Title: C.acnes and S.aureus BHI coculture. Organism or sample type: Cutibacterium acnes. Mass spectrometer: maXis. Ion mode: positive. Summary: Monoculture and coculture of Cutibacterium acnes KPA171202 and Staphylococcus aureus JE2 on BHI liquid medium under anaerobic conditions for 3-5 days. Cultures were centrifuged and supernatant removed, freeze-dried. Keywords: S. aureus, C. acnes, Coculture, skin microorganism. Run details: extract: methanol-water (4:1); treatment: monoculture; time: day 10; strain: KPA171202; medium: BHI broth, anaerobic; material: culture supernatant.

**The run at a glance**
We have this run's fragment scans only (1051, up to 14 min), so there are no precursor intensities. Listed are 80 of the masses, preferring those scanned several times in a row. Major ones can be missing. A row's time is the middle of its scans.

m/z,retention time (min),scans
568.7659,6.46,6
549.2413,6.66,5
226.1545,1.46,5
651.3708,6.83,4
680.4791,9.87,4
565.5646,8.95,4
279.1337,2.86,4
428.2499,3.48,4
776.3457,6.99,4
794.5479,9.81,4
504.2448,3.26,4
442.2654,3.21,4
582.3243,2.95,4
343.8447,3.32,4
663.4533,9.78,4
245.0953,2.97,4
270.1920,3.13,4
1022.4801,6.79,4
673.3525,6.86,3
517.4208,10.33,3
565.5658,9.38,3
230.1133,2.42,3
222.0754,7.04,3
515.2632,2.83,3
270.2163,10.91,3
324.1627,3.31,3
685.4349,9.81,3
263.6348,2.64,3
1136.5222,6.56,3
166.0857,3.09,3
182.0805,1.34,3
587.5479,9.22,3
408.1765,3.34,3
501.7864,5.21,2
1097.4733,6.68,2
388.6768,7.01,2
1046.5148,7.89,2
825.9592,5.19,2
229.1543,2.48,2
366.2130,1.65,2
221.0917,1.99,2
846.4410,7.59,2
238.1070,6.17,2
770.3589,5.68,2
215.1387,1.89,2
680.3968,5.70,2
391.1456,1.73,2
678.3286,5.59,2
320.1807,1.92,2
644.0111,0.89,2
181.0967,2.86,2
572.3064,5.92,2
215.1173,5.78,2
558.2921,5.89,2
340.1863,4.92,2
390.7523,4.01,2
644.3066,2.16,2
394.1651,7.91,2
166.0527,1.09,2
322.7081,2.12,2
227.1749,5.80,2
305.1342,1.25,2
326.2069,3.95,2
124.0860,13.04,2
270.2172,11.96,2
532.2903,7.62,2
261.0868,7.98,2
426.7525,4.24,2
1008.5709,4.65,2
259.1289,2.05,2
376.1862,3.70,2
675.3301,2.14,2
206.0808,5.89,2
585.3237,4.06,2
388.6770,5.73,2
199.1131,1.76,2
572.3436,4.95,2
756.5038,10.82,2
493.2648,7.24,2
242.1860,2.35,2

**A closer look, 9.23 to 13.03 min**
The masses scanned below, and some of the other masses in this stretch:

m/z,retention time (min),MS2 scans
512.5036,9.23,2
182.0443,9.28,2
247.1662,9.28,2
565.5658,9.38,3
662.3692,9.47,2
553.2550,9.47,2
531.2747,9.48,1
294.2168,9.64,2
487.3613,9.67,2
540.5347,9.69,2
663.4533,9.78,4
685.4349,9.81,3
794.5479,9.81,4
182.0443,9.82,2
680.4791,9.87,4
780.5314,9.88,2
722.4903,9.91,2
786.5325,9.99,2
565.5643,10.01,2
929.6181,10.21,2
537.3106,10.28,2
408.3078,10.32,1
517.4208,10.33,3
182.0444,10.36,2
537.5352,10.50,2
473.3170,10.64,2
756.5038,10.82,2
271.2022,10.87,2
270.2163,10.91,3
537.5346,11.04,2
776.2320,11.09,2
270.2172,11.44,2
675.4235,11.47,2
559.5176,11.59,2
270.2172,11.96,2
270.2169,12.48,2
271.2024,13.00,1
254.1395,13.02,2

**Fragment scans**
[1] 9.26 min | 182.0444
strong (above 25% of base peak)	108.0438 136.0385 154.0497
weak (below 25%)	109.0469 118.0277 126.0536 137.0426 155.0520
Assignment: Ion formula C8H8NO4+; adduct and structure open. (p = 0.97).
Annotated peaks:
  154.0497 C7H8NO3+ loss of CO
  136.0385 C7H6NO2+ loss of CH2O2
  108.0438 C6H6NO+ loss of C2H2O3

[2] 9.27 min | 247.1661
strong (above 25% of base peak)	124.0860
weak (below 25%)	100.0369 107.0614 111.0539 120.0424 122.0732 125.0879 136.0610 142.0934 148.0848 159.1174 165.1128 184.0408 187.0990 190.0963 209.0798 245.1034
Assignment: Ion formula probably C12H19N6+. A better scan would help confirm this. (p = 0.90).
Annotated peaks:
  165.1128 C8H13N4+ loss of C4H6N2
  136.0610 C5H6N5+
  124.0860 C6H10N3+

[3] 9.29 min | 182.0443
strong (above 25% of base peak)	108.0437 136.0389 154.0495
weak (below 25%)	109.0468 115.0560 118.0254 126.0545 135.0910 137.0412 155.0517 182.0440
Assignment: Ion formula C8H8NO4+; adduct and structure open. (p = 0.97).
Annotated peaks:
  182.0440 C8H8NO4+ (precursor)
  154.0495 C7H8NO3+ loss of CO
  136.0389 C7H6NO2+ loss of CH2O2
  126.0545 C6H8NO2+ loss of C2O2
  108.0437 C6H6NO+ loss of C2H2O3

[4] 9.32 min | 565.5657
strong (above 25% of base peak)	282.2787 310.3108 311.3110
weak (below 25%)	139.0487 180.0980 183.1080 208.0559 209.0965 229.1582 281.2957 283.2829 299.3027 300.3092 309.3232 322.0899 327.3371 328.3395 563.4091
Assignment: Ion formula C36H73N2O2+; adduct and structure open. A better scan would help confirm this.

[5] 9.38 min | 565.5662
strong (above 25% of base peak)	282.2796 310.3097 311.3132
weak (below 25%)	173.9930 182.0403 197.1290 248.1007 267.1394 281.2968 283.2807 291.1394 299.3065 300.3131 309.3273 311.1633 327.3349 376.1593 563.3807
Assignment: Ion formula C36H73N2O2+; adduct and structure open. A better scan would help confirm this.

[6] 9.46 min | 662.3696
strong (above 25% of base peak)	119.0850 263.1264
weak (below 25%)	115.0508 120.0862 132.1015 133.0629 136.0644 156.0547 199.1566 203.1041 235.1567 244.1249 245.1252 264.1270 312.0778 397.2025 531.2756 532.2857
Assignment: Ion formula probably C40H48N5O4+. (p = 0.52).
Annotated peaks:
  531.2756 C39H35N2+
  263.1264 C15H19O4+
  203.1041 C11H13N3O+•
  133.0629 C7H7N3+•
  132.1015 C6H14NO2+
  119.0850 C9H11+

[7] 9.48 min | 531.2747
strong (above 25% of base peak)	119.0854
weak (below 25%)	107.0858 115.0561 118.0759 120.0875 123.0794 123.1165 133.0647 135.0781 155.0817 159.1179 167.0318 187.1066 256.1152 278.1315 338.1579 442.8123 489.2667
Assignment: Low-mass fragments fit 119.0854 C9H11+, 107.0858 C8H11+. No confident formula. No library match.

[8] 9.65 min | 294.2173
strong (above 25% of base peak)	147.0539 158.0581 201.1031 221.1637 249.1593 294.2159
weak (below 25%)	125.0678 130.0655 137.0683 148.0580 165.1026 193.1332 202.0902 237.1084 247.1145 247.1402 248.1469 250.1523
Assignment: Ion C16H28N3O2+, likely [M+H]+ of C16H27N3O2; structure open. (p = 0.84).
Annotated peaks:
  294.2159 C16H28N3O2+ (precursor)
  249.1593 C14H21N2O2+ loss of C2H7N
  221.1637 C13H21N2O+ loss of C3H7NO
  193.1332 C11H17N2O+
  147.0539 C8H7N2O+
  130.0655 C9H8N+

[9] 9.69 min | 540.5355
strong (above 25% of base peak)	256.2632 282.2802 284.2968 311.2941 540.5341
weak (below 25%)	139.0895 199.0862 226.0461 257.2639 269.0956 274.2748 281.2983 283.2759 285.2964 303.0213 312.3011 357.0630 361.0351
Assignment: Ion formula probably C34H70NO3+. A better scan would help confirm this. (p = 0.79).
Annotated peaks:
  540.5341 C34H70NO3+ (precursor)
  311.2941 C20H39O2+
  256.2632 C16H34NO+

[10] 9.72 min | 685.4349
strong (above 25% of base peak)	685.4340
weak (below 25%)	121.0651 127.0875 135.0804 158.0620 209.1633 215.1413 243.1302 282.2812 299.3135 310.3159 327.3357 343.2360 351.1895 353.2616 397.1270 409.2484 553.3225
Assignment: Ion formula probably C42H63NaO4P+. Another ion of the same compound would help confirm this.

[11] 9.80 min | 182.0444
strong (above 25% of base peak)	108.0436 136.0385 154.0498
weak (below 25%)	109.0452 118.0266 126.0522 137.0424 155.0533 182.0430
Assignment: Ion C8H8NO4+, likely [M+H]+ of C8H7NO4; structure open. (p = 0.94).
Annotated peaks:
  182.0430 C8H8NO4+ (precursor)
  154.0498 C7H8NO3+ loss of CO
  136.0385 C7H6NO2+ loss of CH2O2
  108.0436 C6H6NO+ loss of C2H2O3

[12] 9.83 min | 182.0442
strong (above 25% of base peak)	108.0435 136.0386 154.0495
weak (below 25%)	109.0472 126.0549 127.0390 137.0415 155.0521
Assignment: Ion C8H8NO4+, likely [M+H]+ of C8H7NO4; structure open. (p = 0.94).
Annotated peaks:
  154.0495 C7H8NO3+ loss of CO
  136.0386 C7H6NO2+ loss of CH2O2
  108.0435 C6H6NO+ loss of C2H2O3

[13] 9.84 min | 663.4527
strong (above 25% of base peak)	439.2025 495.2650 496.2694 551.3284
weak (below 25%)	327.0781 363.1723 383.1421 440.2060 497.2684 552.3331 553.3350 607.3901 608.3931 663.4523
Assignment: Neutral formula C42H63O4P ([M+H]+); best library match Tris(2,4-di-tert-butylphenyl)phosphate, SMILES CC(C)(C)c1ccc(OP(=O)(Oc2ccc(C(C)(C)C)cc2C(C)(C)C)Oc2ccc(C(C)(C)C)cc2C(C)(C)C)c(C(C)(C)C)c1.
Annotated peaks:
  663.4523 C42H64O4P+ (precursor)
  607.3901 C38H56O4P+ loss of C4H8
  551.3284 C34H48O4P+
  495.2650 C30H40O4P+
  439.2025 C26H32O4P+

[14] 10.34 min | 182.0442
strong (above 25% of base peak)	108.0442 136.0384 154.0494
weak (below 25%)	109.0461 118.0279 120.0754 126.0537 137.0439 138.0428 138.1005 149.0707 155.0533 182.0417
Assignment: Ion C8H8NO4+, likely [M+H]+ of C8H7NO4; structure open. (p = 0.94).
Annotated peaks:
  154.0494 C7H8NO3+ loss of CO
  136.0384 C7H6NO2+ loss of CH2O2
  126.0537 C6H8NO2+ loss of C2O2
  118.0279 C7H4NO+ loss of CH2O2 + H2O
  108.0442 C6H6NO+ loss of C2H2O3

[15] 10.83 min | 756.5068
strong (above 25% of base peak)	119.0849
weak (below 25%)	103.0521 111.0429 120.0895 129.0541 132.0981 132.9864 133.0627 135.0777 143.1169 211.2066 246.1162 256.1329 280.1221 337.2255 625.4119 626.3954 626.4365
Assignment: Low-mass fragments fit 129.0541 C6H9O3+, 119.0849 C9H11+. No confident formula. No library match.

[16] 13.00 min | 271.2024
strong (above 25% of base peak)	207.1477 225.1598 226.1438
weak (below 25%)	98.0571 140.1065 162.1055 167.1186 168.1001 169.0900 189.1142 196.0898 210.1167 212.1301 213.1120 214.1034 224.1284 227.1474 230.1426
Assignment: Losses from the precursor: C2H7N to 226.1438, C2H6O to 225.1598. Low-mass fragments fit 140.1065 C8H14NO+. No confident formula. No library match.

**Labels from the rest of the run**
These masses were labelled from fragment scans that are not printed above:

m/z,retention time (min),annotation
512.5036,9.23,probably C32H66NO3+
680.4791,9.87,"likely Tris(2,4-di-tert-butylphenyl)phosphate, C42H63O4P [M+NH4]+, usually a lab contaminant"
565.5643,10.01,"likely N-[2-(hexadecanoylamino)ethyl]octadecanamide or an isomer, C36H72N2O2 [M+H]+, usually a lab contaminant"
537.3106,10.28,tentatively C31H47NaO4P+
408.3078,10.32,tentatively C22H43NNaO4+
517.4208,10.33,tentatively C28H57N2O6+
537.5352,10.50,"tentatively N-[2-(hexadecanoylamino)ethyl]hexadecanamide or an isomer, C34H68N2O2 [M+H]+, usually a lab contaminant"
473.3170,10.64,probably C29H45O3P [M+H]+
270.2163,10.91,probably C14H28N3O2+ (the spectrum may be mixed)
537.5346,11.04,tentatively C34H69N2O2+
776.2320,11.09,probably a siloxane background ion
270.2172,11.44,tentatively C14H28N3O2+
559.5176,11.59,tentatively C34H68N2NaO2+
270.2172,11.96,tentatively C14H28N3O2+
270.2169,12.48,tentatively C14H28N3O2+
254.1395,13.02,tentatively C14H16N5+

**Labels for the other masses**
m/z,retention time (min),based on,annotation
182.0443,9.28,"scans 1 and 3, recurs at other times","C8H8NO4+ (perhaps background, or a peak's tail)"
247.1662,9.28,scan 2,tentatively C12H19N6+
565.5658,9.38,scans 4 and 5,probably C36H73N2O2+
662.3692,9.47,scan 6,tentatively C40H48N5O4+
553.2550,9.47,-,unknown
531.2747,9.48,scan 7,unknown
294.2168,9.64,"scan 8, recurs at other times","probably C16H27N3O2 [M+H]+ (perhaps background, or a peak's tail)"
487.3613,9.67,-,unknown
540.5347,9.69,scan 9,tentatively C34H70NO3+
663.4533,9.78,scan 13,"putatively Tris(2,4-di-tert-butylphenyl)phosphate, C42H63O4P [M+H]+, usually a lab contaminant"
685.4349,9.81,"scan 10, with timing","probably [M+Na]+ of the molecule that gives 663.4533 (putatively Tris(2,4-di-tert-butylphenyl)phosphate), usually a lab contaminant"
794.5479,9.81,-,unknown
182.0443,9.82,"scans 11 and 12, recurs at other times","probably C8H7NO4 [M+H]+ (perhaps background, or a peak's tail)"
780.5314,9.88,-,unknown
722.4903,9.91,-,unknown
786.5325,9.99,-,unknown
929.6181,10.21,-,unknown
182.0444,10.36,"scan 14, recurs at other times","probably C8H7NO4 [M+H]+ (perhaps background, or a peak's tail)"
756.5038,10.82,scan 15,unknown
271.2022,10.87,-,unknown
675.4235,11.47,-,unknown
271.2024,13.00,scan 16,unknown

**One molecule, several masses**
- At 9.78 min, 2 masses probably come from one molecule, putatively Tris(2,4-di-tert-butylphenyl)phosphate (C42H63O4P), usually a lab contaminant: 663.4533 [M+H]+ and 685.4349 [M+Na]+.